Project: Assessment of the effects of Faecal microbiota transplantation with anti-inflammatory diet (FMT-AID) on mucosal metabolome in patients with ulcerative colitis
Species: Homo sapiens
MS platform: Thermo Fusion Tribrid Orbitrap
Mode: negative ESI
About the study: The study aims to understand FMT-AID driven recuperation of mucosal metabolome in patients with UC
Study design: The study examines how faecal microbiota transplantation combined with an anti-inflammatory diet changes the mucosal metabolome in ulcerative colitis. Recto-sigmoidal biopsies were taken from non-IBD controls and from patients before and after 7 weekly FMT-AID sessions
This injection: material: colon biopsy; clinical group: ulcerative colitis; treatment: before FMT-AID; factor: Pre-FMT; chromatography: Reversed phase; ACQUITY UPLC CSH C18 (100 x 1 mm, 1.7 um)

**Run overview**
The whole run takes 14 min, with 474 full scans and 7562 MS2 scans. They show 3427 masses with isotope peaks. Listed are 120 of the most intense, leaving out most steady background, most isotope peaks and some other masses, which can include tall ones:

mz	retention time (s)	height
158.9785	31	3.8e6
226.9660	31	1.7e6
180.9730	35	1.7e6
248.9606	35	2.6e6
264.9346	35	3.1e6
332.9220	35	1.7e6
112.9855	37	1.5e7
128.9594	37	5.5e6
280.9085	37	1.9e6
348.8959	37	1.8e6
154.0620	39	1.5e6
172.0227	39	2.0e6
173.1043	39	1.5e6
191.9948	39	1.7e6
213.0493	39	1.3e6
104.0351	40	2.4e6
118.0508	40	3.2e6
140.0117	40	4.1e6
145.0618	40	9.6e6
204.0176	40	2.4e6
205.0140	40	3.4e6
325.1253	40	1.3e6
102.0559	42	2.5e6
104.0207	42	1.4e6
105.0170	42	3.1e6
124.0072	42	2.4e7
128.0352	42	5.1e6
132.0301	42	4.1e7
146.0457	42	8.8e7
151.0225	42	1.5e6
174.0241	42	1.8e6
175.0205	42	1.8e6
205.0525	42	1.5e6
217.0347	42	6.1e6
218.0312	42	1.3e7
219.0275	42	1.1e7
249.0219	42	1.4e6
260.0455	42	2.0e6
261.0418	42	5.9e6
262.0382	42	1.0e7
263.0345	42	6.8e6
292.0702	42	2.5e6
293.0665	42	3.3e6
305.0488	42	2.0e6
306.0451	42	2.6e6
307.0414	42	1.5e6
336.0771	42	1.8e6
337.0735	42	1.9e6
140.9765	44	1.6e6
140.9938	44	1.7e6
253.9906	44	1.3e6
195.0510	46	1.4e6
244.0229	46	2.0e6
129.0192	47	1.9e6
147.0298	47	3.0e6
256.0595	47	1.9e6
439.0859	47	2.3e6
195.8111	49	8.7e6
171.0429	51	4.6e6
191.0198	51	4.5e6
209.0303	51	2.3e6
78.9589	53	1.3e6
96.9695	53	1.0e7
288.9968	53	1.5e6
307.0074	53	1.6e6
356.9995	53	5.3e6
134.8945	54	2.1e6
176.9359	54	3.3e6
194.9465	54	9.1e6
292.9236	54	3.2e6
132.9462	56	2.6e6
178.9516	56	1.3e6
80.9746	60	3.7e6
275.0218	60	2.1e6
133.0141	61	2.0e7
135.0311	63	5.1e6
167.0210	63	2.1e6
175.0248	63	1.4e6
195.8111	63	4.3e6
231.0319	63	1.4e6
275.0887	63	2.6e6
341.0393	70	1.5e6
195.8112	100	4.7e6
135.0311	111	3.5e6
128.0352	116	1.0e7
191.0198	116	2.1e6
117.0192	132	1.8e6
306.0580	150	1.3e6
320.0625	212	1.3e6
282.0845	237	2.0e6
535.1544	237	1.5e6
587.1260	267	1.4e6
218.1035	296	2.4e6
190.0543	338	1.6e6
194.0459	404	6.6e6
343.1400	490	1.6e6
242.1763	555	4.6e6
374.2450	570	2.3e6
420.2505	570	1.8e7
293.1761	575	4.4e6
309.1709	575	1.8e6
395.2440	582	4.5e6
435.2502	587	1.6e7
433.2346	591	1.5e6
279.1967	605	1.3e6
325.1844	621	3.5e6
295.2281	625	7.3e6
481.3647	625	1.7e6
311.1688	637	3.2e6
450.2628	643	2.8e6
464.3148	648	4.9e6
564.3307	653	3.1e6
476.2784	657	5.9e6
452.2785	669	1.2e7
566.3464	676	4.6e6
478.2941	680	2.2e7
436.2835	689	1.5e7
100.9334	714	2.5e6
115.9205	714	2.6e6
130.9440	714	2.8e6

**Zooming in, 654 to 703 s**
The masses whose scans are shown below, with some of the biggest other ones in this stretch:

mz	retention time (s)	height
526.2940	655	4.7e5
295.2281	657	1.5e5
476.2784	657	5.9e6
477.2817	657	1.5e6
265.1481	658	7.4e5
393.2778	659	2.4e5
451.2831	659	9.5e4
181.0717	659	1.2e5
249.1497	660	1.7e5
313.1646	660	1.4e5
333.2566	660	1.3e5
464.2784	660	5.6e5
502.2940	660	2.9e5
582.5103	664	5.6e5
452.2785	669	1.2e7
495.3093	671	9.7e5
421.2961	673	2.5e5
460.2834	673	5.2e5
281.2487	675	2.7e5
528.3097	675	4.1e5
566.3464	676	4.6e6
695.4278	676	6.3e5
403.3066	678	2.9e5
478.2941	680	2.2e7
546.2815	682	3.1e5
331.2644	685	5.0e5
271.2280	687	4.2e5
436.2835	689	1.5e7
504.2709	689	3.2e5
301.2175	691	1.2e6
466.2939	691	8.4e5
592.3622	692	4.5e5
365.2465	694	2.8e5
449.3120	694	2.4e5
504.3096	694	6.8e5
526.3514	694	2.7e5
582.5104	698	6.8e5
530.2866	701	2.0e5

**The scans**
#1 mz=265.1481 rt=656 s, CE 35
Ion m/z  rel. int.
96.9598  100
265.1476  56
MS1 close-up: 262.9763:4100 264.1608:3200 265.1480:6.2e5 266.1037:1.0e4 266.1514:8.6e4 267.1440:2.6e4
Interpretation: [M-H]- of C12H26O4S; probably Dodecyl sulfate, CCCCCCCCCCCCOS(=O)(=O)O or a near isomer.
Peaks:
  96.9598: HO4S-
  265.1476: precursor

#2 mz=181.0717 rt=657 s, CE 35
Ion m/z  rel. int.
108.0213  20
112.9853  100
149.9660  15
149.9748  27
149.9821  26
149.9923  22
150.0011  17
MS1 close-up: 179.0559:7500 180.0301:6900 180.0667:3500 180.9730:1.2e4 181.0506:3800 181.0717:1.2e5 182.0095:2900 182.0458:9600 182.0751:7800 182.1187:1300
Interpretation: Tentative composition C6H13O6-. This scan alone may not settle the call. Much of the strong signal is not assigned to this ion.

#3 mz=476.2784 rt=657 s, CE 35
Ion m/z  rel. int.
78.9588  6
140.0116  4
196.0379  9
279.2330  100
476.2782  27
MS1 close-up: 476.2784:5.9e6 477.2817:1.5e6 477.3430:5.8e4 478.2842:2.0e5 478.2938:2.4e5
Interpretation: LPE 18:2, C23H44NO7P, [M-H]-; lysophosphatidylethanolamine by its class-specific fragments.
Peaks:
  78.9588: O3P-
  196.0379: C5H11NO5P-
  279.2330: C18H31O2-
  476.2782: precursor

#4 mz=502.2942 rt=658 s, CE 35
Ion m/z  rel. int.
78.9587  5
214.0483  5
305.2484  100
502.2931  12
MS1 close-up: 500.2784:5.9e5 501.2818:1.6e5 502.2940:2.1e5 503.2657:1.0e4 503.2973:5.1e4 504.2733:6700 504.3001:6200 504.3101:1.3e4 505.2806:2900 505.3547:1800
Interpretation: [M-H]- of LPE 20:3, C25H46NO7P (rule-based lipid annotation).
Peaks:
  78.9587: O3P-
  214.0483: C5H13NO6P-
  305.2484: C20H33O2-
  502.2931: precursor

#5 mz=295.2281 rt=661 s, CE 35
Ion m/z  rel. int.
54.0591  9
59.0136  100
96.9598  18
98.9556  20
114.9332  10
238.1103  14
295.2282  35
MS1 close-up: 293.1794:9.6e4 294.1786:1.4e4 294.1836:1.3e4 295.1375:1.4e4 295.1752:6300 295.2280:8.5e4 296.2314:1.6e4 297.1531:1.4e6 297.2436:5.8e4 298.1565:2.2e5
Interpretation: The ion is C18H31O3-. This scan alone may not settle the call.
Peaks:
  59.0136: C2H3O2-
  295.2282: precursor
Structure candidates for C18H32O3 [M-H]-, most likely first:
  CC(=O)OCCC1C(C)(O)CCC2C(C)(C)CCCC21C (6%)
  none of these (94%)

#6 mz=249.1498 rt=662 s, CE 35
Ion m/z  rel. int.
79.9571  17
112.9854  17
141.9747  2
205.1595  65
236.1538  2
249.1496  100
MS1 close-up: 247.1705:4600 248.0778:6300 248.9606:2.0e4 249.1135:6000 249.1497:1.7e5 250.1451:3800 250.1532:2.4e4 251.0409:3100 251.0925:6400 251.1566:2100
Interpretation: Likely formula C15H22O3 ([M-H]-, ion C15H21O3-).
Peaks:
  205.1595: C14H21O- loss of CO2
  249.1496: precursor
Structure candidates for C15H22O3 [M-H]-, most likely first:
  3,5-Di-Tert-Butyl-4-Hydroxybenzoic Acid, CC(C)(C)c1cc(C(=O)O)cc(C(C)(C)C)c1O (24%)
  3,5-ditert-butyl-2-hydroxybenzoic acid, CC(C)(C)c1cc(C(=O)O)c(O)c(C(C)(C)C)c1 (6%)
  none of these (70%)

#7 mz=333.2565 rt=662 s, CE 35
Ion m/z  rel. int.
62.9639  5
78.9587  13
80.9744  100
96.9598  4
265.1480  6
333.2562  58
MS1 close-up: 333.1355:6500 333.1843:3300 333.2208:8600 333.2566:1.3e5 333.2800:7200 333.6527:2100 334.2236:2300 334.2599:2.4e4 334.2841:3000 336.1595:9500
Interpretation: Likely formula C18H39O3P ([M-H]-, ion C18H38O3P-).
Peaks:
  78.9587: O3P-
  80.9744: H2O3P-
  333.2562: precursor
Structure candidates for C18H39O3P [M-H]-, most likely first:
  CCCCCCCCCCCCCCCCCCO[PH](=O)O (29%)
  octadecan-3-yl dihydrogen phosphite, CCCCCCCCCCCCCCCC(CC)OP(O)O (3%)
  CC(C)CCCCCCCCCCCCCCCOP(O)O (in silico) (3%)
  none of these (65%)

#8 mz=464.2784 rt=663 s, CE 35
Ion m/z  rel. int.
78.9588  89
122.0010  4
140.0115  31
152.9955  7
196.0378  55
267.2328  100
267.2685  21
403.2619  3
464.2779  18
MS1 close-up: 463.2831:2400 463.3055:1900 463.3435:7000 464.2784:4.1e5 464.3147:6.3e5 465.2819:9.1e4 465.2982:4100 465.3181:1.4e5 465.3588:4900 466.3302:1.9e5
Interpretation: The ion is C22H43NO7P-. Likely class: Glycerophospholipids.
Peaks:
  78.9588: O3P-
  122.0010: C2H5NO3P-
  140.0115: C2H7NO4P-
  152.9955: C3H6O5P-
  196.0378: C5H11NO5P-
  267.2328: C17H31O2-
  267.2685: C18H35O-
  464.2779: precursor

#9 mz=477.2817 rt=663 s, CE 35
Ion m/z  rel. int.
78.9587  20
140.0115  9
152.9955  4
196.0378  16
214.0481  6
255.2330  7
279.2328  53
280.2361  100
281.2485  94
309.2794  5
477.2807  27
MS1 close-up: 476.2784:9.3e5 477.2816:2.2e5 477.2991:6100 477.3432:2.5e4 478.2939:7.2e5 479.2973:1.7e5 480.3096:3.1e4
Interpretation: The ion is C23H43NO7P-. Likely class: Glycerophospholipids. What was isolated is the M+1 isotope of that ion.

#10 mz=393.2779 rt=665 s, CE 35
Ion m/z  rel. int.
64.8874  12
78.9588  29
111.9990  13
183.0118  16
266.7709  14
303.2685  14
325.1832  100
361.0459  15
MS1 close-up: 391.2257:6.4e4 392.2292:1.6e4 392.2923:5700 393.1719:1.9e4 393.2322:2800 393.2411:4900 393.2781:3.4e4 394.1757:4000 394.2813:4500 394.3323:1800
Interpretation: Tentative composition C20H42O5P-. Another ion of the same compound would help confirm this. Much of the strong signal is not assigned to this ion.

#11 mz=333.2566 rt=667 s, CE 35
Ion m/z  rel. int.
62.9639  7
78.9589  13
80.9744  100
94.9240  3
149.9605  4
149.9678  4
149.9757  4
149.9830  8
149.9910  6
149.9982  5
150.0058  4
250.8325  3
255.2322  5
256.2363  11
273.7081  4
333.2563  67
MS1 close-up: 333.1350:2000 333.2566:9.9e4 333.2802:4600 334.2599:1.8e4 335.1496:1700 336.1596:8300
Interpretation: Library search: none. Ranked ion formulas (unconfirmed): C18H38O3P-, score 0.24.

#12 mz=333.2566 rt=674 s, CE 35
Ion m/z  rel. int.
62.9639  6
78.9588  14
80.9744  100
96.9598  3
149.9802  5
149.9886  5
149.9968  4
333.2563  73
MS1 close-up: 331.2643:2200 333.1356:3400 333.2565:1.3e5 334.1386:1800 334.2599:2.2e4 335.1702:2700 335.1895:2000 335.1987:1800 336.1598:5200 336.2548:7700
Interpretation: Tentative composition C18H38O3P-. May be an in-source fragment.
Peaks:
  78.9588: O3P-
  80.9744: H2O3P-
  333.2563: precursor

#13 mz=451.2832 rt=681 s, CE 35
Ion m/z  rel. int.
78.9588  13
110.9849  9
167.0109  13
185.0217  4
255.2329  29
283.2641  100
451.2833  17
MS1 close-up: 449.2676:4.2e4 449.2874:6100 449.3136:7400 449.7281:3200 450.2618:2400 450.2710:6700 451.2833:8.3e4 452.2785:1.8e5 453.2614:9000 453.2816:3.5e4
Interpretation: Tentatively CCCCCCCCCCCCCCCCCC(=O)OCC(O)COP(=O)(O)OC or a related isomer (C22H45O7P, [M-H]-).
Peaks:
  78.9588: O3P-
  110.9849: CH4O4P-
  167.0109: C4H8O5P-
  185.0217: C4H10O6P-
  255.2329: C16H31O2-
  283.2641: C18H35O2-
  451.2833: precursor

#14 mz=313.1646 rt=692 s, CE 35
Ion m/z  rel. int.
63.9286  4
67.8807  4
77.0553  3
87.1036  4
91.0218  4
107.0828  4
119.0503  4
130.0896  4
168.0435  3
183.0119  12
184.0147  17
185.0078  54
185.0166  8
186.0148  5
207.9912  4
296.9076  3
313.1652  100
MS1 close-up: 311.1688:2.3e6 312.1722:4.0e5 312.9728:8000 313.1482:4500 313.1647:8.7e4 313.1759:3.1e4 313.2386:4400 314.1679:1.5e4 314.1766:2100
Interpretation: Tentative composition C17H27O3S-. What was isolated is the M+2 isotope of that ion.

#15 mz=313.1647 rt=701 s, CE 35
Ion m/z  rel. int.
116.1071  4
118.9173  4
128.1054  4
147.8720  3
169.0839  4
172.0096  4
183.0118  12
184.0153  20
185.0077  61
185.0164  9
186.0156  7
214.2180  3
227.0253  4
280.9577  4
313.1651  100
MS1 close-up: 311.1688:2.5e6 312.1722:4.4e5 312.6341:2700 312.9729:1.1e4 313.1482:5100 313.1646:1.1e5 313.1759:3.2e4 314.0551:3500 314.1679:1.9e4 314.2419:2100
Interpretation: Tentative composition C17H27O3S-. What was isolated is the M+2 isotope of that ion.

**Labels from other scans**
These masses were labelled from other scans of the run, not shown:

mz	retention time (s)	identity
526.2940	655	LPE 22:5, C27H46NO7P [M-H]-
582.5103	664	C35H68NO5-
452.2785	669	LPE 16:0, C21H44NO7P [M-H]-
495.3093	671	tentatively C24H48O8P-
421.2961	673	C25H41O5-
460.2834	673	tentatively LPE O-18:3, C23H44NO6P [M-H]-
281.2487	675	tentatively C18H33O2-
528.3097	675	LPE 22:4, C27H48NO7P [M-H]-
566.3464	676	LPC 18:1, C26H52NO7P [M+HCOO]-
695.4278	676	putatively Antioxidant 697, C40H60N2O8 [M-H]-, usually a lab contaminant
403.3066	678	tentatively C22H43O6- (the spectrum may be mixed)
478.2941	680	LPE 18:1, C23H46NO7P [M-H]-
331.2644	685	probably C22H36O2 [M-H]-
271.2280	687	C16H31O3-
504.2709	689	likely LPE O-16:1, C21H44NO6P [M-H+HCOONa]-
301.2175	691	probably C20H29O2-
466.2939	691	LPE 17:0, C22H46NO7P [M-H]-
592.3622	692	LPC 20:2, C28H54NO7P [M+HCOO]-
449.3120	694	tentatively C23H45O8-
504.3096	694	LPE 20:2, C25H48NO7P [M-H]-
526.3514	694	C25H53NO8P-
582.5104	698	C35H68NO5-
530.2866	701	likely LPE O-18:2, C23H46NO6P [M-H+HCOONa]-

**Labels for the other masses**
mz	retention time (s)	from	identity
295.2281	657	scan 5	probably C18H31O3-
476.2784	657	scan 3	LPE 18:2, C23H44NO7P [M-H]-
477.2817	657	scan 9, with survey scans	probably an isotope peak of 476.2784
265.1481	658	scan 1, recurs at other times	likely Dodecyl sulfate or an isomer, C12H26O4S [M-H]-, usually a lab contaminant (perhaps background, or a peak's tail)
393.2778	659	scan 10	tentatively C20H42O5P- (the spectrum may be mixed)
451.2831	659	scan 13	tentatively CCCCCCCCCCCCCCCCCC(=O)OCC(O)COP(=O)(O)OC or an isomer, C22H45O7P [M-H]-
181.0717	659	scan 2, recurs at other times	tentatively C6H13O6- (the spectrum may be mixed) (perhaps background, or a peak's tail)
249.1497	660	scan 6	probably C15H22O3 [M-H]-
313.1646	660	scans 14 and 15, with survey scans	probably an isotope peak of 311.1688
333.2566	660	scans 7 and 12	probably C18H39O3P [M-H]-
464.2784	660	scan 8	C22H43NO7P-
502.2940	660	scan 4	LPE 20:3, C25H46NO7P [M-H]-
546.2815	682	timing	probably [M-H+HCOONa]- of the molecule that gives 478.2941 (LPE 18:1)
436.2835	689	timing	probably [M-H]- of the molecule that gives 504.2709 (likely LPE O-16:1)
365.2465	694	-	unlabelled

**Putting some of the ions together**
- At 680 s, 2 masses probably come from one molecule, LPE 18:1 (C23H46NO7P): 478.2941 [M-H]- and 546.2815 [M-H+HCOONa]-.
- At 689 s, 2 masses probably come from one molecule, likely LPE O-16:1 (C21H44NO6P): 504.2709 [M-H+HCOONa]- and 436.2835 [M-H]-.